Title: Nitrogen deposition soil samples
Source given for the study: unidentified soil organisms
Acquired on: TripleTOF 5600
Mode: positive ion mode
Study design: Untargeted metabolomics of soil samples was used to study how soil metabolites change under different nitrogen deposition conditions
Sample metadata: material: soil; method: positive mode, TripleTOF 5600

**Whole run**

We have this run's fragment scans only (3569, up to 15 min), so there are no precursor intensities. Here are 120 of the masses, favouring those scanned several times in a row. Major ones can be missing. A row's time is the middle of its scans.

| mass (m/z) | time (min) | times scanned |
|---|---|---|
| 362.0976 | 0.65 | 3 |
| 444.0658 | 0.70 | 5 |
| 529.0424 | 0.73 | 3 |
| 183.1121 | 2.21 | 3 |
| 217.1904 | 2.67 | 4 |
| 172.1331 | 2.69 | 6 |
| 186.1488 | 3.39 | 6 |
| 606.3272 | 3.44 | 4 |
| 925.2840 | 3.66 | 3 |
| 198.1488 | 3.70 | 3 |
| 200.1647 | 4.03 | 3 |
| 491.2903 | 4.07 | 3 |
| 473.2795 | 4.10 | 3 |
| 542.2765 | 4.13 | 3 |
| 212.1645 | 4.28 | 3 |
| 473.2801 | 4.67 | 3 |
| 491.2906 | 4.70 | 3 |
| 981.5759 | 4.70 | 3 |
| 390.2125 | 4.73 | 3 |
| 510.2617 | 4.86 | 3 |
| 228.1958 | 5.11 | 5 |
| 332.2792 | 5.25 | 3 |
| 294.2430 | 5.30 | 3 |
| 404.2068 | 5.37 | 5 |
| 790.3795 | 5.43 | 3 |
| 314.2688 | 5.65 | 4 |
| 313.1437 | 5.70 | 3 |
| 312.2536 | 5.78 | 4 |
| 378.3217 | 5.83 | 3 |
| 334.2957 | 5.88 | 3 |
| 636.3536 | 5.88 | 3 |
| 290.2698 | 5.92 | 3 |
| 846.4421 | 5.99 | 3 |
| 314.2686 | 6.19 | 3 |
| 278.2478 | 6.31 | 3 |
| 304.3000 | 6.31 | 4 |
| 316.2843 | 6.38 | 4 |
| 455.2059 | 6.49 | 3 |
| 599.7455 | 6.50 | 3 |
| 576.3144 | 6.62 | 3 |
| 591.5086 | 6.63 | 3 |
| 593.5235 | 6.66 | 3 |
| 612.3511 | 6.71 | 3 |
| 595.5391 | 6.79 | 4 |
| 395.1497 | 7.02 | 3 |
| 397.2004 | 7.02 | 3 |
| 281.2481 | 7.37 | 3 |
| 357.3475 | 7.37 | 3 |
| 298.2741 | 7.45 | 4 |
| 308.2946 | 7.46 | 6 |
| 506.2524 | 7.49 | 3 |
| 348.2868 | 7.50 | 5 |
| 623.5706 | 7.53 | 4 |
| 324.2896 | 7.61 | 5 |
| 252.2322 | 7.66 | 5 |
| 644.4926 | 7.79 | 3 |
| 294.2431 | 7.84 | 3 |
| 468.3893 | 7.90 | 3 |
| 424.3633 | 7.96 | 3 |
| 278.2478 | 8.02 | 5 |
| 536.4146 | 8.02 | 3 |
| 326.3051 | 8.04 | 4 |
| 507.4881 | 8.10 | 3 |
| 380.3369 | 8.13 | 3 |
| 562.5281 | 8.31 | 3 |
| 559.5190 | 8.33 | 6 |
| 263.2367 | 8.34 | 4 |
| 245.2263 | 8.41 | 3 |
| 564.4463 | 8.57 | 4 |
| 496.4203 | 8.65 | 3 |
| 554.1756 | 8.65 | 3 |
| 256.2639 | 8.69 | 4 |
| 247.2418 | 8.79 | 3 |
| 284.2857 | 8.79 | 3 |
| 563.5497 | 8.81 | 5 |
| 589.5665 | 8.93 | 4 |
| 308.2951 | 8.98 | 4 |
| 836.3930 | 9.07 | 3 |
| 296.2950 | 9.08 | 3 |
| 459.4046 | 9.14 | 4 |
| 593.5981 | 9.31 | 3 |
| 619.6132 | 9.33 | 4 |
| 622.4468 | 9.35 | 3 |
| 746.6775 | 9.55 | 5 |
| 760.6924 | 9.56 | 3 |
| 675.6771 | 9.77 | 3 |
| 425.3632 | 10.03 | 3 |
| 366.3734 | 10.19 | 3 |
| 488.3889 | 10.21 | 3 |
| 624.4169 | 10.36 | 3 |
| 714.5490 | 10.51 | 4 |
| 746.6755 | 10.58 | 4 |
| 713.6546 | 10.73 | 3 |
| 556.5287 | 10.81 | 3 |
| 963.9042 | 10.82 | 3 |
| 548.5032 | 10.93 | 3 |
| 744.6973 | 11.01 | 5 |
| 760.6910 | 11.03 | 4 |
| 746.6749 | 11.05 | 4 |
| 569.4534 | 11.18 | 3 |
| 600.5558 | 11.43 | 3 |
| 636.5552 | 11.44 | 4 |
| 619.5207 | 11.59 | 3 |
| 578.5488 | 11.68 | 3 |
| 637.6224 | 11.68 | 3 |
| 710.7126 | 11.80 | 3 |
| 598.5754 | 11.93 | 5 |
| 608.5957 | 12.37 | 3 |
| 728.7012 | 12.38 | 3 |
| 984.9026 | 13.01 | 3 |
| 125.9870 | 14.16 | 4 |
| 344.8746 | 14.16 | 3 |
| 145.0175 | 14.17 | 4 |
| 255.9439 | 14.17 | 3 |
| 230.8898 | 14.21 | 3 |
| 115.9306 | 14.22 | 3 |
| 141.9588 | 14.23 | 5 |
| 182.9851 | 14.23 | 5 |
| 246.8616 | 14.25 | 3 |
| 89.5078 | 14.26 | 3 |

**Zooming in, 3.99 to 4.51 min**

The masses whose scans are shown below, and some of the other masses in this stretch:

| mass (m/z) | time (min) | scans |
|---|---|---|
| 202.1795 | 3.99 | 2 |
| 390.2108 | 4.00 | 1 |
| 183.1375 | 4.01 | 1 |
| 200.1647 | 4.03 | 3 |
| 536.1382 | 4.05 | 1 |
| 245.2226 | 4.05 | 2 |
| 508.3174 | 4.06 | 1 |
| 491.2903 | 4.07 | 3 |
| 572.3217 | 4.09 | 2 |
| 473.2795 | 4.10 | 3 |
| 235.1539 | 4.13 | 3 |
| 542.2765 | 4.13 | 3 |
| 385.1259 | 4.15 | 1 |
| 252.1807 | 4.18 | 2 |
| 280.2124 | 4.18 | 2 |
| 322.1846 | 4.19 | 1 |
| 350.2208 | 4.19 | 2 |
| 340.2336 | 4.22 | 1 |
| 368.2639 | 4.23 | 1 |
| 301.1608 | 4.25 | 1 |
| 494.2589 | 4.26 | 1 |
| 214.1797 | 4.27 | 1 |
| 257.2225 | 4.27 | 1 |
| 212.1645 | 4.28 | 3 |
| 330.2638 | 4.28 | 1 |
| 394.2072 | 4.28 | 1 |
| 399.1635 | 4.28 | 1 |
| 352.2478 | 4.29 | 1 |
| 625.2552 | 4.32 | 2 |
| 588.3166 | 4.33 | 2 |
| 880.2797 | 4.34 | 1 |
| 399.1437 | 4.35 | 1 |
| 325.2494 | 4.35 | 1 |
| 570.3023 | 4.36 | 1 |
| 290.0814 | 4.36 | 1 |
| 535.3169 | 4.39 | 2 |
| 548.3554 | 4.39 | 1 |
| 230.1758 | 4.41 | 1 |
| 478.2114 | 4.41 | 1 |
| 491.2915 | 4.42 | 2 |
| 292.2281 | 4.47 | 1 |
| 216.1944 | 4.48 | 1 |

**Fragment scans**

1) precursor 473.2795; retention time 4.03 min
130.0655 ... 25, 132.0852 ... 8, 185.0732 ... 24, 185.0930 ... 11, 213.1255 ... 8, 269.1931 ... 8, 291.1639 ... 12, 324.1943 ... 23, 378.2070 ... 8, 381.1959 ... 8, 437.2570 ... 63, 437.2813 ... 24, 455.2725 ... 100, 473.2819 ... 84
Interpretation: Ion formula probably C30H37N2O3+. Confidence 0.58.
Peak formulas, by exact mass: 130.0655 C9H8N+ | 185.0930 C8H13N2O3+ | 213.1255 C15H17O+ | 324.1943 C21H26NO2+ loss of C9H11NO | 378.2070 C24H28NO3+ loss of C6H9N | 437.2570 C30H33N2O+ loss of 2 H2O | 455.2725 C30H35N2O2+ loss of H2O | 473.2819 C30H37N2O3+ precursor
Chance of each structure for C30H36N2O3 [M+H]+: 0.29 cortistatin A, CN(C)C1CC23CCC4(O2)C(=CCC2(C)C(c5ccc6ccncc6c5)CCC42)C=C3C(O)C1O | 0.16 CC(=O)C1(O)C(C)CC2C3C=C(C)C4=Cc5c(cnn5-c5ccccc5)CC4(C)C3C(O)CC21C | 0.55 not listed

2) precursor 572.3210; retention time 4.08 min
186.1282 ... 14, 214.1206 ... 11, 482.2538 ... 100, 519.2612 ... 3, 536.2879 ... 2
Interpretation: Ranked ion formulas (unconfirmed): C32H46NO8+ 0.18.

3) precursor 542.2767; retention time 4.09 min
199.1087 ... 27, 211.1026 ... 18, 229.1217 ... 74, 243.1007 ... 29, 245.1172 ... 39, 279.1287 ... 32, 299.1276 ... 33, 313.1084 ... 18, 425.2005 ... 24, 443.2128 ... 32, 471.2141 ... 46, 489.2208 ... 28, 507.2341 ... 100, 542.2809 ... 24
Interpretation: Ion formula probably C30H40NO8+. Confidence 0.58.
Peak formulas, by exact mass: 229.1217 C15H17O2+ | 243.1007 C15H15O3+ | 245.1172 C15H17O3+ | 299.1276 C18H19O4+ | 313.1084 C18H17O5+ | 471.2141 C30H31O5+ | 507.2341 C30H35O7+ loss of H2O + NH3

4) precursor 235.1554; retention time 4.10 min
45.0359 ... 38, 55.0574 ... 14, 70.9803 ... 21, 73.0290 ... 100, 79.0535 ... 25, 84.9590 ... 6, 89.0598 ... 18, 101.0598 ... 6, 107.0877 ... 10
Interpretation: C11H23O5+; most likely C11H22O5 as [M+H]+. No structure assigned. Confidence 0.95. Likely class: Carboxylic acids and derivatives.
Peak formulas, by exact mass: 73.0290 C3H5O2+ loss of C8H18O3 | 79.0535 C6H7+ | 89.0598 C4H9O2+ loss of C7H14O3 | 101.0598 C5H9O2+ loss of C6H14O3
Chance of each structure for C11H22O5 [M+H]+: 0.20 2-[2-(2-butoxyethoxy)ethoxy]ethyl formate, CCCCOCCOCCOCCOC=O | 0.80 not listed

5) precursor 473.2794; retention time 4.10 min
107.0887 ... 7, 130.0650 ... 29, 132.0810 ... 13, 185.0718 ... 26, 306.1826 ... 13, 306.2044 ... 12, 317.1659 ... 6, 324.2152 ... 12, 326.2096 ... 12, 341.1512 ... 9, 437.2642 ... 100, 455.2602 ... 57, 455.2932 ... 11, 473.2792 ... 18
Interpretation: Ion formula C30H37N2O3+; adduct and structure open. Another ion of the same compound would help confirm this.

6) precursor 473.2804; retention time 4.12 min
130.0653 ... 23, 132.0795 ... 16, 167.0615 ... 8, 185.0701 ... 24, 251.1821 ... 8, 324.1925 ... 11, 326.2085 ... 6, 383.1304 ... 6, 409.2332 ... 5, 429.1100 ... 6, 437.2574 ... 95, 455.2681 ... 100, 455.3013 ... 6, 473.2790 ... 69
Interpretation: Ion formula C30H37N2O3+; adduct and structure open. Another ion of the same compound would help confirm this. Confidence 0.95.
Peak formulas, by exact mass: 130.0653 C9H8N+ | 132.0795 C9H10N+ | 167.0615 C11H7N2+ | 185.0701 C11H9N2O+ | 324.1925 C21H26NO2+ loss of C9H11NO | 326.2085 C21H28NO2+ loss of C9H9NO | 437.2574 C30H33N2O+ loss of 2 H2O | 455.2681 C30H35N2O2+ loss of H2O | 473.2790 C30H37N2O3+ precursor

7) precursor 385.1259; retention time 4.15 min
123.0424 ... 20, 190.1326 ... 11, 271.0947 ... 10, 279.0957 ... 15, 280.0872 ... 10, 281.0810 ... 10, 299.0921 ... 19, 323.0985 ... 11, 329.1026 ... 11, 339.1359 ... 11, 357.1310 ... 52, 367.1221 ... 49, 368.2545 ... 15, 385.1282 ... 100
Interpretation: Ion formula C21H21O7+; adduct and structure open. A better scan would help confirm this.

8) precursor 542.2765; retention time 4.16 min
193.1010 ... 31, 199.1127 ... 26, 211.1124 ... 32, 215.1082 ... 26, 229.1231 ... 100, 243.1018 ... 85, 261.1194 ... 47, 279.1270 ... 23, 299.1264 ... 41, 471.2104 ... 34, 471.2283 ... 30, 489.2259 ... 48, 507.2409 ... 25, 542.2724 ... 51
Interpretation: Ion formula C30H40NO8+; adduct and structure open. A better scan would help confirm this. Confidence 0.97.
Peak formulas, by exact mass: 193.1010 C15H13+ | 199.1127 C14H15O+ | 211.1124 C15H15O+ | 215.1082 C14H15O2+ | 229.1231 C15H17O2+ | 243.1018 C15H15O3+ | 299.1264 C18H19O4+ | 489.2259 C30H33O6+ loss of 2 H2O + NH3 | 507.2409 C30H35O7+ loss of H2O + NH3 | 542.2724 C30H40NO8+ precursor

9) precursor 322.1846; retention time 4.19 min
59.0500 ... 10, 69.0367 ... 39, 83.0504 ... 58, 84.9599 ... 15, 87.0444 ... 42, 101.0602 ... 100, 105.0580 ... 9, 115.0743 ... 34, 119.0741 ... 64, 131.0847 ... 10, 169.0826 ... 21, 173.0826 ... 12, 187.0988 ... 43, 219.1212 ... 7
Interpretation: Ion formula C14H28NO7+; adduct and structure open. Confidence 1.00. Likely class: Carboxylic acids and derivatives.
Peak formulas, by exact mass: 59.0500 C3H7O+ | 83.0504 C5H7O+ | 87.0444 C4H7O2+ | 101.0602 C5H9O2+ | 115.0743 C6H11O2+ | 131.0847 C10H11+ | 219.1212 C10H19O5+ loss of C4H9NO2

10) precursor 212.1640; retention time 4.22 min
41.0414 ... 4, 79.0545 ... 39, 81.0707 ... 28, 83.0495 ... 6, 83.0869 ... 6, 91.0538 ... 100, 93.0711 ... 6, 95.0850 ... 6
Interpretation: Ion formula C12H22NO2+; adduct and structure open. Confidence 0.99.
Peak formulas, by exact mass: 79.0545 C6H7+ loss of C6H15NO2 | 81.0707 C6H9+ loss of C6H13NO2 | 83.0495 C5H7O+ loss of C7H15NO | 83.0869 C6H11+ loss of C6H11NO2 | 91.0538 C7H7+ | 93.0711 C7H9+ loss of C5H13NO2 | 95.0850 C7H11+ loss of C5H11NO2

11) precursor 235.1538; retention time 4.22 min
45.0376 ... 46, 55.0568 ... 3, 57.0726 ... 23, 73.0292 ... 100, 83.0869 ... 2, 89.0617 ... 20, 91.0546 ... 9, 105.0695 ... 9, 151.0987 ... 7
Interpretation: C11H23O5+; most likely C11H22O5 as [M+H]+. No structure assigned. Confidence 0.98.
Peak formulas, by exact mass: 73.0292 C3H5O2+ loss of C8H18O3 | 91.0546 C7H7+ | 105.0695 C8H9+
Chance of each structure for C11H22O5 [M+H]+: 0.20 2-[2-(2-butoxyethoxy)ethoxy]ethyl formate, CCCCOCCOCCOCCOC=O | 0.80 not listed

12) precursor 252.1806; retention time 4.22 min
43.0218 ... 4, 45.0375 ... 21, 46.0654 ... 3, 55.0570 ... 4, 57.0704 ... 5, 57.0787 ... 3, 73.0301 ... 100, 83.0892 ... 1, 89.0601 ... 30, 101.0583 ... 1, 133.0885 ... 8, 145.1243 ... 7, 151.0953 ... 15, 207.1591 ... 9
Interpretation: Ion formula C11H26NO5+; adduct and structure open. Another ion of the same compound would help confirm this. Much of the strong signal is not assigned to this ion.

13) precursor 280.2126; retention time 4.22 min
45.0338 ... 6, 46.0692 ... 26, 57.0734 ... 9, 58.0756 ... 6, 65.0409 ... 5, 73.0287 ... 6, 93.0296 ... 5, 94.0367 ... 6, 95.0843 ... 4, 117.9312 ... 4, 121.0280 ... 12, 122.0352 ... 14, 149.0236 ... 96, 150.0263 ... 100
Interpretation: By mass alone: 73.0287 C3H5O2+, 45.0338 C2H5O+.

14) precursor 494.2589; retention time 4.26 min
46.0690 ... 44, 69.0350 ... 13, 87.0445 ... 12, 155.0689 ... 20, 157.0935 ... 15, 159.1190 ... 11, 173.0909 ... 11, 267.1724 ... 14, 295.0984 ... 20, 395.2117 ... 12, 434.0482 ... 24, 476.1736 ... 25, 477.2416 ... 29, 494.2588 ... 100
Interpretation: By mass alone: 87.0445 C4H7O2+, 69.0350 C4H5O+.

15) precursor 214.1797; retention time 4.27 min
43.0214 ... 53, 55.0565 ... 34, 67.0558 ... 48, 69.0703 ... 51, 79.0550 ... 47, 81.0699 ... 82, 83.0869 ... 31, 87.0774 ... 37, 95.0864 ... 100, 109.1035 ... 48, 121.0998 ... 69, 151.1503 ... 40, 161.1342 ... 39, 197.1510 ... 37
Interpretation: Ion formula C12H24NO2+; adduct and structure open. A better scan would help confirm this.

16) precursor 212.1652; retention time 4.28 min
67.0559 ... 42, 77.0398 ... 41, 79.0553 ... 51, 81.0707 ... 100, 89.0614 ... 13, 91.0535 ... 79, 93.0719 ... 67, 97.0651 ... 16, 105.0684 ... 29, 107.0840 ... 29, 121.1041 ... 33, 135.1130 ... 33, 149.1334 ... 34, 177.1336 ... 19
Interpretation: Ion formula C12H22NO2+; adduct and structure open. Confidence 1.00.
Peak formulas, by exact mass: 77.0398 C6H5+ | 79.0553 C6H7+ loss of C6H15NO2 | 81.0707 C6H9+ loss of C6H13NO2 | 91.0535 C7H7+ | 97.0651 C6H9O+ loss of C6H13NO | 105.0684 C8H9+ | 107.0840 C8H11+ loss of C4H11NO2 | 149.1334 C11H17+ loss of CH5NO2

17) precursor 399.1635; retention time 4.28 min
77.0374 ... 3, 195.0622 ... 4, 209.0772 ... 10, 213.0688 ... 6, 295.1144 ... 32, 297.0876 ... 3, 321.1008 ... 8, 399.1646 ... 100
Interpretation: C17H28NaO9+; most likely C17H28O9 as [M+Na]+. No structure assigned. Confidence 0.93. Likely class: Carboxylic acids and derivatives.
Peak formulas, by exact mass: 195.0622 C8H12NaO4+ | 209.0772 C9H14NaO4+ loss of C8H14O5 | 399.1646 C17H28NaO9+ precursor
Chance of each structure for C17H28O9 [M+Na]+: 0.17 COC(=O)CC(C)OC(=O)CC(C)OC(=O)CC(C)OC(=O)CC(C)O (in silico) | 0.83 not listed

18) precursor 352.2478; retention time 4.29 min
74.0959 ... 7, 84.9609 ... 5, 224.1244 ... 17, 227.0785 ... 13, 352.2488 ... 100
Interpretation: Ion formula C18H35NNaO4+; adduct and structure open. Another ion of the same compound would help confirm this. Confidence 0.91.
Peak formulas, by exact mass: 74.0959 C4H12N+ | 224.1244 C10H19NNaO3+ loss of C8H16O | 352.2488 C18H35NNaO4+ precursor

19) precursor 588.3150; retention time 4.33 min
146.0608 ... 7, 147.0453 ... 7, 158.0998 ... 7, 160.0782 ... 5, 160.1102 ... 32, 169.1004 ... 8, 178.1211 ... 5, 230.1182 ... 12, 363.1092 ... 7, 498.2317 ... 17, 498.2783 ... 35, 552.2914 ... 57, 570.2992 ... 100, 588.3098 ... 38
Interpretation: Neutral losses: H2O to 570.2992, 2 H2O to 552.2914.

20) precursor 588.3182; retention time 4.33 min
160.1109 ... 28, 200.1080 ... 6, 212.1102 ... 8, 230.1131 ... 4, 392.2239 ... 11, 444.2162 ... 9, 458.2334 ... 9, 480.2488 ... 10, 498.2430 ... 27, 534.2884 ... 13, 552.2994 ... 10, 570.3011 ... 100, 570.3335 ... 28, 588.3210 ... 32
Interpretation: Ranked ion formulas (unconfirmed): C32H46NO9+ 0.16. Neutral losses: 2 H2O to 552.2994, 3 H2O to 534.2884.

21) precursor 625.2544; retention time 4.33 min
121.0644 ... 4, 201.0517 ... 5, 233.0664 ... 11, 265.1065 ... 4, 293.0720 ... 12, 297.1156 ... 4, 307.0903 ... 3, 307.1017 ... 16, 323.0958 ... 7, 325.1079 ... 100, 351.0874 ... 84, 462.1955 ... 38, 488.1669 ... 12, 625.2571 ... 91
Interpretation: Likely Grossamide or its isomer, COc1cc(C2Oc3c(OC)cc(C=CC(=O)NCCc4ccc(O)cc4)cc3C2C(=O)NCCc2ccc(O)cc2)ccc1O or a close isomer (C36H36N2O8, [M+H]+). Confidence 0.88.
Peak formulas, by exact mass: 121.0644 C8H9O+ | 201.0517 C7H9N2O5+ | 233.0664 C9H13O7+ | 265.1065 C14H17O5+ | 325.1079 C19H17O5+ | 351.0874 C20H15O6+ | 488.1669 C28H26NO7+ loss of C8H11NO | 625.2571 C36H37N2O8+ precursor
Chance of each structure for C36H36N2O8 [M+H]+: 0.26 Grossamide or its isomer, COc1cc(C2Oc3c(OC)cc(C=CC(=O)NCCc4ccc(O)cc4)cc3C2C(=O)NCCc2ccc(O)cc2)ccc1O | 0.03 COc1cc(O)cc(C2Oc3c(OC)cc(C=CC(=O)NCCc4ccc(O)cc4)cc3C2C(=O)NCCc2ccc(O)cc2)c1 | 0.71 not listed

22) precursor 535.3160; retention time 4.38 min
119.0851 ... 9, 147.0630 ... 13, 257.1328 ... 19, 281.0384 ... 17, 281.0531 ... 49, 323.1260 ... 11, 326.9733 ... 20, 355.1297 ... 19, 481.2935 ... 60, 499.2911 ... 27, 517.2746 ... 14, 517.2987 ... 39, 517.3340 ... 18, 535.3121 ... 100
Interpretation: Ion formula probably C32H43N2O5+. A better scan would help confirm this. Confidence 0.69.
Peak formulas, by exact mass: 119.0851 C9H11+ | 257.1328 C20H17+ | 281.0531 C15H9N2O4+ | 323.1260 C20H19O4+ | 355.1297 C19H19N2O5+ loss of C13H24 | 481.2935 C30H41O5+ loss of C2H2N2 | 499.2911 C32H39N2O3+ loss of 2 H2O | 535.3121 C32H43N2O5+ precursor

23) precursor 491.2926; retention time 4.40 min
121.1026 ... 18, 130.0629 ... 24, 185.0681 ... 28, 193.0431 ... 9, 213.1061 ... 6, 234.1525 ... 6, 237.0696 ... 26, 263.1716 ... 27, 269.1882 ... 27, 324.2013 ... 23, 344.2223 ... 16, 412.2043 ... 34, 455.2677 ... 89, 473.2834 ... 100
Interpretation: Ranked ion formulas (unconfirmed): C27H43N2O4S+ 0.17. Neutral losses: H2O to 473.2834, 2 H2O to 455.2677. By mass alone: 121.1026 C9H13+.

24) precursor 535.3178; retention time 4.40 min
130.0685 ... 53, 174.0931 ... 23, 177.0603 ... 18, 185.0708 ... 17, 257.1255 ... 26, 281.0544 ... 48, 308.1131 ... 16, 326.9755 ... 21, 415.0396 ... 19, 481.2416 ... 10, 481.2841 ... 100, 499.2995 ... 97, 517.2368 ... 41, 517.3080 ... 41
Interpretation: Ion formula probably C32H43N2O5+. Confidence 0.71.
Peak formulas, by exact mass: 185.0708 C11H9N2O+ | 281.0544 C15H9N2O4+ | 481.2841 C32H37N2O2+ loss of 3 H2O | 499.2995 C32H39N2O3+ loss of 2 H2O | 517.3080 C32H41N2O4+ loss of H2O

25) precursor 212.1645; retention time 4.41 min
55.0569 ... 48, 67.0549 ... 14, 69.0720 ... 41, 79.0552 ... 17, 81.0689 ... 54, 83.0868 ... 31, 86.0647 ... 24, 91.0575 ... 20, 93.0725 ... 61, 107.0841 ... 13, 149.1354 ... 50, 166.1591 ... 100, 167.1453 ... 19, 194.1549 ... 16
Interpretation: Ion formula C12H22NO2+; adduct and structure open. A better scan would help confirm this. Much of the strong signal is not assigned to this ion.

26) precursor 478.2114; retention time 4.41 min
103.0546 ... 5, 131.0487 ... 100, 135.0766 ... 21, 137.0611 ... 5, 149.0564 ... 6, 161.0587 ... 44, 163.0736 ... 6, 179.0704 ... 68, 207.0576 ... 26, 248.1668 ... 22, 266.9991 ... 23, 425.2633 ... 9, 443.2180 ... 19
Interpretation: Ion formula probably C24H32NO9+. A better scan would help confirm this. Confidence 0.76.
Peak formulas, by exact mass: 103.0546 C8H7+ | 131.0487 C9H7O+ | 137.0611 C8H9O2+ | 161.0587 C10H9O2+ | 163.0736 C10H11O2+ | 179.0704 C10H11O3+ | 248.1668 C15H22NO2+

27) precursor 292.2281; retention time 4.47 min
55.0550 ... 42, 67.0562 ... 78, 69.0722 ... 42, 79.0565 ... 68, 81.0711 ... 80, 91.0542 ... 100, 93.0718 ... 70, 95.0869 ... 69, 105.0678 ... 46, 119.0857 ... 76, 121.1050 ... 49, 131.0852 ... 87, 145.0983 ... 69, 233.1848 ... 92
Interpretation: Ion formula C18H30NO2+; adduct and structure open.

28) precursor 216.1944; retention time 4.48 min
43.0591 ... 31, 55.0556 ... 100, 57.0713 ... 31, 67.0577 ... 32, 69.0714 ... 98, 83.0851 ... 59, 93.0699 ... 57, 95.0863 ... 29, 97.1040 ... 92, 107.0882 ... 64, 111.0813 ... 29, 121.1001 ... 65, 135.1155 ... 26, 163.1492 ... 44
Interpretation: Ion formula C12H26NO2+; adduct and structure open. A better scan would help confirm this. Confidence 0.93.
Peak formulas, by exact mass: 55.0556 C4H7+ loss of C8H19NO2 | 57.0713 C4H9+ loss of C8H17NO2 | 69.0714 C5H9+ loss of C7H17NO2 | 83.0851 C6H11+ loss of C6H15NO2 | 93.0699 C7H9+ | 95.0863 C7H11+ | 111.0813 C7H11O+ | 121.1001 C9H13+ | 135.1155 C10H15+ | 163.1492 C12H19+ loss of 2 H2O + NH3

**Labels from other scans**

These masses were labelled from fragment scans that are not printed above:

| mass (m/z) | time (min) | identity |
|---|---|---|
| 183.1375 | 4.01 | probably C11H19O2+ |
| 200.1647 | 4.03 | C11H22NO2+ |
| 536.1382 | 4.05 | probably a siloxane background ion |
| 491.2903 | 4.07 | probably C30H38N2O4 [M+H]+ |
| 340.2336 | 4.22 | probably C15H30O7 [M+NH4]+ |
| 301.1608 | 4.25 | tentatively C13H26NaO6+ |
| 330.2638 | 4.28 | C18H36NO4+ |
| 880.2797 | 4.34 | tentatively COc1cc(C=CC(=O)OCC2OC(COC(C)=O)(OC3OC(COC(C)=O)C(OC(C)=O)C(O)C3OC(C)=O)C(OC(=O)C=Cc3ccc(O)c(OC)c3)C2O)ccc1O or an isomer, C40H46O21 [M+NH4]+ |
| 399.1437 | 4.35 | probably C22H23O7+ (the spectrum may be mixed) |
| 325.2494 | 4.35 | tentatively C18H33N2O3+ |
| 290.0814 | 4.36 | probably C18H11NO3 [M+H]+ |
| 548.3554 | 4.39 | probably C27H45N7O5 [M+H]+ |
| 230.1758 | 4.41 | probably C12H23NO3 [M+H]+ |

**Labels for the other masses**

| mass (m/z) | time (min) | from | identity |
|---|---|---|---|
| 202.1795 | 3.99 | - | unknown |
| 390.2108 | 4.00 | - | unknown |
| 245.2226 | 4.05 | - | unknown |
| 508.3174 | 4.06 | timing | probably [M+NH4]+ of the molecule that gives 491.2903 (C30H38N2O4) |
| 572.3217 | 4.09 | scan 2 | unknown |
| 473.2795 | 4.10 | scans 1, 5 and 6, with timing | probably [M+H-H2O]+ of the molecule that gives 491.2903 (C30H38N2O4) |
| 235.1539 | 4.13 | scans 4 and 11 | probably C11H22O5 [M+H]+ |
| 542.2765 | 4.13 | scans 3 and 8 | tentatively C30H40NO8+ |
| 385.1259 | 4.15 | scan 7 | probably C21H21O7+ |
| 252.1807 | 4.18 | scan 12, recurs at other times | probably C11H26NO5+ (the spectrum may be mixed) (perhaps background, or a peak's tail) |
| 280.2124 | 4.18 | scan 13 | unknown |
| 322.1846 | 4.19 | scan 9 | C14H28NO7+ |
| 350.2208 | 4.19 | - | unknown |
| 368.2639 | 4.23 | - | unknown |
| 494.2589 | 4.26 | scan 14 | unknown |
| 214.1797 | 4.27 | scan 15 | probably C12H24NO2+ |
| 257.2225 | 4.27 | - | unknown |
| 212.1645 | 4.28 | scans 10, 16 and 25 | C12H22NO2+ |
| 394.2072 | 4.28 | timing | probably [M+NH4]+ of the molecule that gives 399.1635 (C17H28O9) |
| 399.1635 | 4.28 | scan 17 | probably C17H28O9 [M+Na]+ |
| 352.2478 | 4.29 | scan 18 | probably C18H35NNaO4+ |
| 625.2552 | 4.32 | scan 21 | likely Grossamide or its isomer, C36H36N2O8 [M+H]+ |
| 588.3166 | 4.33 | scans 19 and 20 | unknown |
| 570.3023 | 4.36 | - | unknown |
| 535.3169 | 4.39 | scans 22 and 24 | tentatively C32H43N2O5+ |
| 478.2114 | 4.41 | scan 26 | tentatively C24H32NO9+ |
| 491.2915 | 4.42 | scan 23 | unknown |
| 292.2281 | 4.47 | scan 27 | probably C18H30NO2+ |
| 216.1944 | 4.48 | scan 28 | probably C12H26NO2+ |

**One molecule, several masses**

- At 4.07 min, 3 masses probably come from one molecule, C30H38N2O4: 491.2903 [M+H]+, 508.3174 [M+NH4]+ and 473.2795 [M+H-H2O]+.
- At 4.28 min, 2 masses probably come from one molecule, C17H28O9: 399.1635 [M+Na]+ and 394.2072 [M+NH4]+.